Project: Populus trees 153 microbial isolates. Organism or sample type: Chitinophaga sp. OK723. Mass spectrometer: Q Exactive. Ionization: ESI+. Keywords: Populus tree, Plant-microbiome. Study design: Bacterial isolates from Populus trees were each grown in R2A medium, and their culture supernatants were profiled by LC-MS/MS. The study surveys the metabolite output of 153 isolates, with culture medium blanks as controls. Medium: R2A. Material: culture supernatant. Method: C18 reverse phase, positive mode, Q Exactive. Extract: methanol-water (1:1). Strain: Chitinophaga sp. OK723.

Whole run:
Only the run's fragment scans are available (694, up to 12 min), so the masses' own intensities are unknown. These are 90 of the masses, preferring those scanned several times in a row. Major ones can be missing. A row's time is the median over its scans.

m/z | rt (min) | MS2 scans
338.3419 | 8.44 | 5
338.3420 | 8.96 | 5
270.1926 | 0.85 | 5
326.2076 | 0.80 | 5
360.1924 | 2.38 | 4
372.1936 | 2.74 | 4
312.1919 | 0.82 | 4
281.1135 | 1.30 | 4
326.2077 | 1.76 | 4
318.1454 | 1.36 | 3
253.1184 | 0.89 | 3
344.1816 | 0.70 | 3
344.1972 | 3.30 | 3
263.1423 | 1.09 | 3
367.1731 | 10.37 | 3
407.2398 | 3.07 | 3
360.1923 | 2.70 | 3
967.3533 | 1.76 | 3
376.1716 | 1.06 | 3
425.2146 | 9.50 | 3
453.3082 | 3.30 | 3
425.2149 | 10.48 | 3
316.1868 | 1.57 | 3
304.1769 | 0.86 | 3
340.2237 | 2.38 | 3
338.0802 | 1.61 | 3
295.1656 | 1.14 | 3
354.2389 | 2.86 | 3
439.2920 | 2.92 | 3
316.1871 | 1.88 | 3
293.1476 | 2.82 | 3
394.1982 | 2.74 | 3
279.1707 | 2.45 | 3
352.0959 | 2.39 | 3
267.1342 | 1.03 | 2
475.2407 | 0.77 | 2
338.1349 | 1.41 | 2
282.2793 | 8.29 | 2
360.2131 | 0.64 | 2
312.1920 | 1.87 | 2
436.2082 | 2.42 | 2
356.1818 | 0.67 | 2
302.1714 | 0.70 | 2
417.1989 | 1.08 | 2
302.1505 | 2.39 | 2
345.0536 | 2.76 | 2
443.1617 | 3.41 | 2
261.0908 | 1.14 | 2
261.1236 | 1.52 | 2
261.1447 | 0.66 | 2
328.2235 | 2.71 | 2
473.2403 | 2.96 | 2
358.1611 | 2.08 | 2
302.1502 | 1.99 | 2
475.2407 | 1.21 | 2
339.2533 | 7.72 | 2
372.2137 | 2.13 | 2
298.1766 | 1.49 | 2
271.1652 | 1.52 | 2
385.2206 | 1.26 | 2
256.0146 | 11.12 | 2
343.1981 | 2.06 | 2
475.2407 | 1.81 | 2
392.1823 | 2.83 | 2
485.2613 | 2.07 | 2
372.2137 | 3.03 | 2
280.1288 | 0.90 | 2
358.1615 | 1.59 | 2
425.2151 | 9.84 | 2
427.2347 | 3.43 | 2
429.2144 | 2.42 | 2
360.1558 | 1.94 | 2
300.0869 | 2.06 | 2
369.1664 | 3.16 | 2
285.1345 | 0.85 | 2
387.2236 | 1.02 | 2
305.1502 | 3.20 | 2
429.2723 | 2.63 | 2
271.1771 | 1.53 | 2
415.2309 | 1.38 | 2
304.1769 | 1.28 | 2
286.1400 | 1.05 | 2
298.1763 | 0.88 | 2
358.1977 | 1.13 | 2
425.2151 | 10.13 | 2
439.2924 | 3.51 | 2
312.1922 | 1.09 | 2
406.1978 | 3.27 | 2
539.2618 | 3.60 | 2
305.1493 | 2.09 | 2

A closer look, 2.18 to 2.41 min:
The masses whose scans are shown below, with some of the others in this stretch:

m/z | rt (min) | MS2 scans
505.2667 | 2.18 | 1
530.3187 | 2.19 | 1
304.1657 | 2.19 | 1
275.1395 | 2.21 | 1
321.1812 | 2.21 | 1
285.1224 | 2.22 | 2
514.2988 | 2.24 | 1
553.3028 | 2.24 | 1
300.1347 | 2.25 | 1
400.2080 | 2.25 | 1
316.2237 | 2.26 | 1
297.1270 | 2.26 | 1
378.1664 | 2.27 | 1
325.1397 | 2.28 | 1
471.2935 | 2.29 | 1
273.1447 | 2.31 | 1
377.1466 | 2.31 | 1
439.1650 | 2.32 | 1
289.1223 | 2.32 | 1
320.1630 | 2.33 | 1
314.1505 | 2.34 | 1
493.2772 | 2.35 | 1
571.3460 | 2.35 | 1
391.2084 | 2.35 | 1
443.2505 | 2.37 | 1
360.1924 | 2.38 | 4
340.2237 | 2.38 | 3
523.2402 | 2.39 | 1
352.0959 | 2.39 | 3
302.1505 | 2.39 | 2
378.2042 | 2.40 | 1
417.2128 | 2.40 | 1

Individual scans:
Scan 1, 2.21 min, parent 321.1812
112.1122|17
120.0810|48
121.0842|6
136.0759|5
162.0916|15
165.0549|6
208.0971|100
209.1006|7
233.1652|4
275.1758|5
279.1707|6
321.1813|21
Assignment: Ion formula probably C17H25N2O4+.
Fragment ions:
112.1122 = C7H14N+
120.0810 = C8H10N+
136.0759 = C8H10NO+ (loss of C9H15NO3)
162.0916 = C10H12NO+ (loss of C7H13NO3)
165.0549 = C9H9O3+ (loss of C8H16N2O)
208.0971 = C11H14NO3+ (loss of C6H11NO)
233.1652 = C14H21N2O+ (loss of C3H4O3)
275.1758 = C16H23N2O2+ (loss of CH2O2)
279.1707 = C15H23N2O3+ (loss of C2H2O)
321.1813 = precursor

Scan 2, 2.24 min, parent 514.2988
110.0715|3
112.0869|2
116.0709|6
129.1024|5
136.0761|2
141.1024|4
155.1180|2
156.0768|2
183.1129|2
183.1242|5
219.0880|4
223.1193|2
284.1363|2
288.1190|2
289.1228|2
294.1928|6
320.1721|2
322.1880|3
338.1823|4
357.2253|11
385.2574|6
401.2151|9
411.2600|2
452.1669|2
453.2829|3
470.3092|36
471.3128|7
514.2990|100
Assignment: Mass differences fit CO2 to 470.3092, C5H7NO3 to 385.2574. By mass alone: 156.0768 C6H10N3O2+, 155.1180 C8H15N2O+, 141.1024 C7H13N2O+, 136.0761 C8H10NO+, 129.1024 C6H13N2O+, 116.0709 C5H10NO2+, 112.0869 C5H10N3+, 110.0715 C5H8N3+. No formula scored well. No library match.

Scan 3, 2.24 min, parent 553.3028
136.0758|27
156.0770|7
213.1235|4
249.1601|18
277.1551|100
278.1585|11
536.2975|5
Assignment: Ion formula C30H41N4O6+; adduct and structure open.
Fragment ions:
136.0758 = C8H10NO+
156.0770 = C6H10N3O2+
213.1235 = C10H17N2O3+
249.1601 = C14H21N2O2+
277.1551 = C15H21N2O3+

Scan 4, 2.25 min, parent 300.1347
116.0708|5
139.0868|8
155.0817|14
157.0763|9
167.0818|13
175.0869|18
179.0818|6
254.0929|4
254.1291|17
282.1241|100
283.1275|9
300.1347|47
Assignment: Ion C16H18N3O3+, likely [M+H]+ of C16H17N3O3; structure open.
Fragment ions:
116.0708 = C5H10NO2+ (loss of C11H8N2O)
139.0868 = C7H11N2O+ (loss of C9H7NO2)
155.0817 = C7H11N2O2+ (loss of C9H7NO)
157.0763 = C10H9N2+ (loss of C6H9NO3)
167.0818 = C8H11N2O2+ (loss of C8H7NO)
175.0869 = C10H11N2O+ (loss of C6H7NO2)
179.0818 = C9H11N2O2+ (loss of C7H7NO)
254.0929 = C14H12N3O2+ (loss of C2H6O)
254.1291 = C15H16N3O+ (loss of CH2O2)
282.1241 = C16H16N3O2+ (loss of H2O)
300.1347 = precursor
Ranked candidates for C16H17N3O3 [M+H]+:
O=C1C2CC3(O)c4ccccc4NC3N2C(=O)C2CCCN12, p=45%
O=C1NC(CC23OC2Nc2ccccc23)C(=O)N2CCCC12 (in silico), p=3%
other, p=52%

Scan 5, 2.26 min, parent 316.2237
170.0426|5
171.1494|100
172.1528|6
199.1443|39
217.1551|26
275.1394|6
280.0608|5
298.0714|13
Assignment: Likely CC(C)C(N)C(=O)NC(C(=O)NC(C(=O)O)C(C)C)C(C)C or a close isomer (C15H29N3O4, [M+H]+).
Fragment ions:
171.1494 = C9H19N2O+ (loss of C6H11NO3)
199.1443 = C10H19N2O2+ (loss of C5H11NO2)
217.1551 = C10H21N2O3+ (loss of C5H9NO)

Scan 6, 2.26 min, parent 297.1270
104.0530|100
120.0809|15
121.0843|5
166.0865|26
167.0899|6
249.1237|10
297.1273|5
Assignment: Tentative: H-Met-Phe-OH (C14H20N2O3S, [M+H]+), c1ccccc1CC(NC(=O)C(N)CCSC)C(=O)O, or a close isomer.
Fragment ions:
104.0530 = C4H10NS+ (loss of C10H11NO3)
120.0809 = C8H10N+ (loss of C6H11NO3S)
166.0865 = C9H12NO2+ (loss of C5H9NOS)
249.1237 = C13H17N2O3+ (loss of CH4S)
297.1273 = precursor

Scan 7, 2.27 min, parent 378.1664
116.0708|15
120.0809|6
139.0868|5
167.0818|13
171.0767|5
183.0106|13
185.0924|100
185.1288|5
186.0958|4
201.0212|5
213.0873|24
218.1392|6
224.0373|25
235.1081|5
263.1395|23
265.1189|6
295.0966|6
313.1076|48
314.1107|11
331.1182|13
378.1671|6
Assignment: Ion C18H24N3O6+, likely [M+H]+ of C18H23N3O6; structure open.
Fragment ions:
116.0708 = C5H10NO2+
120.0809 = C8H10N+
139.0868 = C7H11N2O+
167.0818 = C8H11N2O2+
171.0767 = C7H11N2O3+
185.0924 = C8H13N2O3+ (loss of C10H11NO3)
185.1288 = C9H17N2O2+ (loss of C9H7NO4)
213.0873 = C9H13N2O4+ (loss of C9H11NO2)
218.1392 = C10H20NO4+ (loss of C8H4N2O2)
235.1081 = C12H15N2O3+ (loss of C6H9NO3)
263.1395 = C14H19N2O3+ (loss of C4H5NO3)
265.1189 = C13H17N2O4+ (loss of C5H7NO2)
378.1671 = precursor

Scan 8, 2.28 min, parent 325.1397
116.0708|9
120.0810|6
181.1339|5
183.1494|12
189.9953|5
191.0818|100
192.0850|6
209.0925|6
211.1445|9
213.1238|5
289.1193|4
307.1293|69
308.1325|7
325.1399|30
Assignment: [M+H]+ of C15H20N2O6; best candidate, uncertain: Quinoxalinedione + 2Methyl +, Cc1cc2[nH]c(=O)c(=O)n(CC(O)C(O)C(O)CO)c2cc1C. Likely class: Diazanaphthalenes.
Fragment ions:
116.0708 = C5H10NO2+
120.0810 = C8H10N+
181.1339 = C10H17N2O+ (loss of C5H4O5)
191.0818 = C10H11N2O2+ (loss of C5H10O4)
209.0925 = C10H13N2O3+ (loss of C5H8O3)
211.1445 = C11H19N2O2+ (loss of C4H2O4)
213.1238 = C10H17N2O3+ (loss of C5H4O3)
289.1193 = C15H17N2O4+ (loss of 2 H2O)
307.1293 = C15H19N2O5+ (loss of H2O)
325.1399 = precursor
Ranked candidates for C15H20N2O6 [M+H]+:
Quinoxalinedione + 2Methyl +, Cc1cc2[nH]c(=O)c(=O)n(CC(O)C(O)C(O)CO)c2cc1C, p=55%
CC1NC(=O)c2ccccc2N(CC(O)C(O)C(O)CO)C1=O, p=4%
Cc1cc2[nH]c(=O)c(=O)[nH]c2c(CC(O)C(O)C(O)CO)c1C, p=4%
other, p=37%

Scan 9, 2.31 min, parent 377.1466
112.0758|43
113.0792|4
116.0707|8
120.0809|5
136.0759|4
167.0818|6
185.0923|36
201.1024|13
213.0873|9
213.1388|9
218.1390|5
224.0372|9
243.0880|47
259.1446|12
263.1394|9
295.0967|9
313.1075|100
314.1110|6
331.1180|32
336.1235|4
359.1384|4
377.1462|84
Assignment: Ion formula C17H21N4O6+; adduct and structure open. Likely class: Pteridines and derivatives.
Fragment ions:
112.0758 = C6H10NO+
116.0707 = C5H10NO2+
120.0809 = C8H10N+
136.0759 = C8H10NO+
167.0818 = C8H11N2O2+
185.0923 = C8H13N2O3+ (loss of C9H8N2O3)
201.1024 = C12H13N2O+ (loss of C5H8N2O5)
213.0873 = C9H13N2O4+ (loss of C8H8N2O2)
213.1388 = C14H17N2+ (loss of C3H4N2O6)
243.0880 = C12H11N4O2+ (loss of C5H10O4)
259.1446 = C15H19N2O2+ (loss of C2H2N2O4)
263.1394 = C14H19N2O3+ (loss of C3H2N2O3)
377.1462 = precursor

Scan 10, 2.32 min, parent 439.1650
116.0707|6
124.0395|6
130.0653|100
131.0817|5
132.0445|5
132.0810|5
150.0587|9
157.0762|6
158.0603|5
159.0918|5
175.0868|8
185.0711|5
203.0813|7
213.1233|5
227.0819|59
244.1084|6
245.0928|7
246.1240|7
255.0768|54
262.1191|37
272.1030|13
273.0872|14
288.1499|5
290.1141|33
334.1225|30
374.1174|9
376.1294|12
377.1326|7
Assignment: Ion C19H27N4O6S+, likely [M+H]+ of C19H26N4O6S; structure open.
Fragment ions:
116.0707 = C5H10NO2+
124.0395 = C6H6NO2+
130.0653 = C9H8N+
131.0817 = C5H11N2O2+
132.0445 = C8H6NO+
132.0810 = C9H10N+
150.0587 = C5H12NO2S+
157.0762 = C10H9N2+
158.0603 = C10H8NO+
159.0918 = C10H11N2+
175.0868 = C10H11N2O+
203.0813 = C11H11N2O2+
213.1233 = C10H17N2O3+
244.1084 = C13H14N3O2+ (loss of C6H13NO4S)
245.0928 = C13H13N2O3+ (loss of C6H14N2O3S)
246.1240 = C13H16N3O2+ (loss of C6H11NO4S)
262.1191 = C13H16N3O3+ (loss of C6H11NO3S)
272.1030 = C14H14N3O3+ (loss of C5H13NO3S)
290.1141 = C14H16N3O4+ (loss of C5H11NO2S)
334.1225 = C16H20N3O3S+ (loss of C3H7NO3)
374.1174 = C18H20N3O4S+
Ranked candidates for C19H26N4O6S [M+H]+:
CSCCC(NC(=O)C(CC1(O)C=Nc2ccccc21)NC(=O)C(N)CO)C(=O)O (in silico), p=12%
other, p=88%

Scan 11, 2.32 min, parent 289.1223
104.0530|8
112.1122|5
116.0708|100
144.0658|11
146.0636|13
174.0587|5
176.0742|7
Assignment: Ion C12H21N2O4S+, likely [M+H]+ of C12H20N2O4S; structure open.
Fragment ions:
104.0530 = C4H10NS+ (loss of C8H11NO4)
112.1122 = C7H14N+ (loss of C5H7NO4S)
116.0708 = C5H10NO2+ (loss of C7H11NO2S)
144.0658 = C6H10NO3+ (loss of C6H11NOS)
146.0636 = C6H12NOS+ (loss of C6H9NO3)
174.0587 = C7H12NO2S+ (loss of C5H9NO2)
176.0742 = C7H14NO2S+ (loss of C5H7NO2)
Ranked candidates for C12H20N2O4S [M+H]+:
CSCCC(NC(C)=O)C(=O)N1CCCC1C(=O)O (in silico), p=19%
other, p=81%

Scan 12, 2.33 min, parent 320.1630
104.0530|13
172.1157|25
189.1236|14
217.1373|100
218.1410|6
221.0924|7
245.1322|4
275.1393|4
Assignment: Ion C13H26N3O4S+, likely [M+H]+ of C13H25N3O4S; structure open. Likely class: Carboxylic acids and derivatives.
Fragment ions:
104.0530 = C4H10NS+
172.1157 = C9H18NS+ (loss of C4H8N2O4)
189.1236 = C8H17N2O3+ (loss of C5H9NOS)
217.1373 = C10H21N2OS+ (loss of C3H5NO3)
245.1322 = C11H21N2O2S+ (loss of C2H5NO2)
Ranked candidates for C13H25N3O4S [M+H]+:
Met-Leu-Gly, CSCCC(N)C(=O)NC(CC(C)C)C(=O)NCC(=O)O, p=11%
Met-Ile-Gly, CCC(C)C(NC(=O)C(N)CCSC)C(=O)NCC(=O)O, p=8%
other, p=81%

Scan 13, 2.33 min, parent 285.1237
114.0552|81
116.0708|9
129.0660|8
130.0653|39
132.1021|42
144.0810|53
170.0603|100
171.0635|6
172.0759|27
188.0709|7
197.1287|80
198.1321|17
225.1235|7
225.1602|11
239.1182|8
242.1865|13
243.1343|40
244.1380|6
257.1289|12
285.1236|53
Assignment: Ion formula C16H17N2O3+; adduct and structure open.
Fragment ions:
114.0552 = C5H8NO2+ (loss of C11H9NO)
116.0708 = C5H10NO2+ (loss of C11H7NO)
129.0660 = C5H9N2O2+ (loss of C11H8O)
130.0653 = C9H8N+ (loss of C7H9NO3)
144.0810 = C10H10N+ (loss of C6H7NO3)
170.0603 = C11H8NO+ (loss of C5H9NO2)
172.0759 = C11H10NO+ (loss of C5H7NO2)
188.0709 = C11H10NO2+ (loss of C5H7NO)
239.1182 = C15H15N2O+ (loss of CH2O2)
257.1289 = C15H17N2O2+ (loss of CO)
285.1236 = precursor

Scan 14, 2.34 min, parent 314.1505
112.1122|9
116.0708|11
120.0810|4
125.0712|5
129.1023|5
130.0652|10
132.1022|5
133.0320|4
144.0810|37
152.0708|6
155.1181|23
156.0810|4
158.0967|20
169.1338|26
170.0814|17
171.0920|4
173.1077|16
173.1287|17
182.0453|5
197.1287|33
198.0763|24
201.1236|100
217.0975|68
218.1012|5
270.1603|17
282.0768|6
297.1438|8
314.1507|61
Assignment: Mass differences fit CO2 to 270.1603. By mass alone: 173.1287 C8H17N2O2+, 173.1077 C11H13N2+, 170.0814 C8H12NO3+, 158.0967 C11H12N+, 155.1181 C8H15N2O+, 152.0708 C8H10NO2+, 144.0810 C10H10N+, 130.0652 C9H8N+, 129.1023 C6H13N2O+, 116.0708 C5H10NO2+, 112.1122 C7H14N+. Formula candidates: C17H20N3O3+ 0.45. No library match.

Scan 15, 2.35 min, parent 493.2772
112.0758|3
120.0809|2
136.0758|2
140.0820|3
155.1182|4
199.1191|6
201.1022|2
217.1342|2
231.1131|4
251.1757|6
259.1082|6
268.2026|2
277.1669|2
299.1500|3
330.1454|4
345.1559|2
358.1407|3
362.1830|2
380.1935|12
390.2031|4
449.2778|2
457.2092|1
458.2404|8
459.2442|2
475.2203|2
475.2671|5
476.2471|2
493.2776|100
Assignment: Ion C23H37N6O6+, likely [M+H]+ of C23H36N6O6; structure open.
Fragment ions:
112.0758 = C6H10NO+
120.0809 = C8H10N+
136.0758 = C8H10NO+
140.0820 = C6H10N3O+
155.1182 = C8H15N2O+
199.1191 = C8H15N4O2+
201.1022 = C12H13N2O+
217.1342 = C13H17N2O+
231.1131 = C13H15N2O2+
251.1757 = C14H23N2O2+
259.1082 = C14H15N2O3+
268.2026 = C14H26N3O2+
277.1669 = C14H21N4O2+
330.1454 = C17H20N3O4+ (loss of C6H17N3O2)
345.1559 = C17H21N4O4+ (loss of C6H16N2O2)
362.1830 = C17H24N5O4+ (loss of C6H13NO2)
380.1935 = C17H26N5O5+ (loss of C6H11NO)
390.2031 = C20H28N3O5+ (loss of C3H9N3O)
458.2404 = C23H32N5O5+ (loss of H2O + NH3)
475.2671 = C23H35N6O5+ (loss of H2O)
493.2776 = precursor

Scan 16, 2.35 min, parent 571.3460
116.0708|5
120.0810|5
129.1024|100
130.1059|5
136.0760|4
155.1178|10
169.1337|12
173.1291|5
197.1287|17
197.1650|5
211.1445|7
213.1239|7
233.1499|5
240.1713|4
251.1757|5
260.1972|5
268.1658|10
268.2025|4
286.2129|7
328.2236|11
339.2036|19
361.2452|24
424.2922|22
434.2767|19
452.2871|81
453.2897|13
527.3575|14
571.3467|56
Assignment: Ion C26H47N6O8+, likely [M+H]+ of C26H46N6O8; structure open. A better scan would help confirm this.
Fragment ions:
116.0708 = C5H10NO2+
120.0810 = C8H10N+
129.1024 = C6H13N2O+
136.0760 = C8H10NO+
155.1178 = C8H15N2O+
169.1337 = C9H17N2O+
173.1291 = C8H17N2O2+
197.1287 = C10H17N2O2+
197.1650 = C11H21N2O+
211.1445 = C11H19N2O2+
213.1239 = C10H17N2O3+
233.1499 = C10H21N2O4+
240.1713 = C12H22N3O2+
251.1757 = C14H23N2O2+
260.1972 = C12H26N3O3+
268.1658 = C13H22N3O3+
268.2025 = C14H26N3O2+
286.2129 = C14H28N3O3+
328.2236 = C16H30N3O4+
339.2036 = C16H27N4O4+
361.2452 = C16H33N4O5+
452.2871 = C22H38N5O5+ (loss of C4H9NO3)
527.3575 = C25H47N6O6+ (loss of CO2)
571.3467 = precursor

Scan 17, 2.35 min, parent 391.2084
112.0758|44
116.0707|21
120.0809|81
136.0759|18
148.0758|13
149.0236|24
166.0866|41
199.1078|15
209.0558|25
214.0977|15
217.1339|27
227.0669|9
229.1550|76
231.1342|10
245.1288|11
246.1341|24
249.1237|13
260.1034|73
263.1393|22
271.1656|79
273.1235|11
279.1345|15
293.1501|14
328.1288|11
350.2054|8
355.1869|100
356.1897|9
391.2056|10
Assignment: Ion formula probably C17H31N2O8+.
Fragment ions:
112.0758 = C6H10NO+
116.0707 = C5H10NO2+
120.0809 = C8H10N+
136.0759 = C8H10NO+
148.0758 = C9H10NO+
149.0236 = C8H5O3+
166.0866 = C9H12NO2+
199.1078 = C9H15N2O3+ (loss of C8H16O5)
209.0558 = C9H9N2O4+
229.1550 = C11H21N2O3+ (loss of C6H10O5)
231.1342 = C10H19N2O4+ (loss of C7H12O4)
245.1288 = C14H17N2O2+
246.1341 = C11H20NO5+ (loss of C6H11NO3)
263.1393 = C14H19N2O3+
271.1656 = C13H23N2O4+ (loss of C4H8O4)
273.1235 = C15H17N2O3+
279.1345 = C14H19N2O4+
293.1501 = C15H21N2O4+
355.1869 = C17H27N2O6+ (loss of 2 H2O)
391.2056 = precursor

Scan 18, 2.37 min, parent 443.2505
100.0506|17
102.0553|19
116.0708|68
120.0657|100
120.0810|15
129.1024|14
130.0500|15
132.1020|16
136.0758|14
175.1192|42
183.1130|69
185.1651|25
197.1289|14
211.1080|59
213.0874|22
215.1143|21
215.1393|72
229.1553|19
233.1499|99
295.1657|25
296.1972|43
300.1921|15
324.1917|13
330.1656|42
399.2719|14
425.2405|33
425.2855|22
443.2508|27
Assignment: Ion C20H35N4O7+, likely [M+H]+ of C20H34N4O7; structure open.
Fragment ions:
100.0506 = C3H6N3O+
102.0553 = C4H8NO2+
116.0708 = C5H10NO2+
120.0657 = C4H10NO3+
120.0810 = C8H10N+
129.1024 = C6H13N2O+
130.0500 = C5H8NO3+
132.1020 = C6H14NO2+
136.0758 = C8H10NO+
175.1192 = C6H15N4O2+
183.1130 = C9H15N2O2+
185.1651 = C10H21N2O+
197.1289 = C10H17N2O2+
211.1080 = C10H15N2O3+
213.0874 = C9H13N2O4+
215.1143 = C8H15N4O3+
215.1393 = C10H19N2O3+
229.1553 = C11H21N2O3+
233.1499 = C10H21N2O4+
295.1657 = C15H23N2O4+ (loss of C5H12N2O3)
296.1972 = C15H26N3O3+ (loss of C5H9NO4)
300.1921 = C14H26N3O4+ (loss of C6H9NO3)
324.1917 = C16H26N3O4+ (loss of C4H9NO3)
330.1656 = C14H24N3O6+ (loss of C6H11NO)
425.2405 = C20H33N4O6+ (loss of H2O)
443.2508 = precursor

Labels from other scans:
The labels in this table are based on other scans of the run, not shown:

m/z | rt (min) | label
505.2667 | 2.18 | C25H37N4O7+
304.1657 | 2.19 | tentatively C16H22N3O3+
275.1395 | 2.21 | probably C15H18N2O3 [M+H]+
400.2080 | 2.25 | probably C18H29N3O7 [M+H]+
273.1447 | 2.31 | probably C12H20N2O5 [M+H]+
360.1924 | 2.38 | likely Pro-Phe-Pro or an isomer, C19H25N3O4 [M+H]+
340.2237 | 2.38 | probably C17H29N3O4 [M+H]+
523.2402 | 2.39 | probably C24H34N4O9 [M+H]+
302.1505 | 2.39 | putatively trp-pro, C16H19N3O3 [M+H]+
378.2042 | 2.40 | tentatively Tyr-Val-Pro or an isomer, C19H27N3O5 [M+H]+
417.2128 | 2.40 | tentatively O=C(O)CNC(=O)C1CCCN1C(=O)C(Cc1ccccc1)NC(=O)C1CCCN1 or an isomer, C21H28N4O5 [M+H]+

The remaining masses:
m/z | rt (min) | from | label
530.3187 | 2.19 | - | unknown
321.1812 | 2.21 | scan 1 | tentatively C17H25N2O4+
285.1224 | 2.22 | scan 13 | C16H17N2O3+
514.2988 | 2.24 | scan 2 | unknown
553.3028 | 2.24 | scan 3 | C30H41N4O6+
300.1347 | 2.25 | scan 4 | probably C16H17N3O3 [M+H]+
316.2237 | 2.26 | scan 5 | likely CC(C)C(N)C(=O)NC(C(=O)NC(C(=O)O)C(C)C)C(C)C or an isomer, C15H29N3O4 [M+H]+
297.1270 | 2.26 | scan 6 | tentatively H-Met-Phe-OH or an isomer, C14H20N2O3S [M+H]+
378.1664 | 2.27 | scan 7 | probably C18H23N3O6 [M+H]+
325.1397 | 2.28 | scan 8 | tentatively Quinoxalinedione + 2Methyl +, C15H20N2O6 [M+H]+
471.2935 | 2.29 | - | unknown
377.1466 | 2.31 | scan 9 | C17H21N4O6+
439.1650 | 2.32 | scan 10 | probably C19H26N4O6S [M+H]+
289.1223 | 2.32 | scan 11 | probably C12H20N2O4S [M+H]+
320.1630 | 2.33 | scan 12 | probably C13H25N3O4S [M+H]+
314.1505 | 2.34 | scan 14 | unknown
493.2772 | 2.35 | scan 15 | probably C23H36N6O6 [M+H]+
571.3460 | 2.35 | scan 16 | probably C26H46N6O8 [M+H]+
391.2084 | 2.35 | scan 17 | tentatively C17H31N2O8+
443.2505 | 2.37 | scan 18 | probably C20H34N4O7 [M+H]+
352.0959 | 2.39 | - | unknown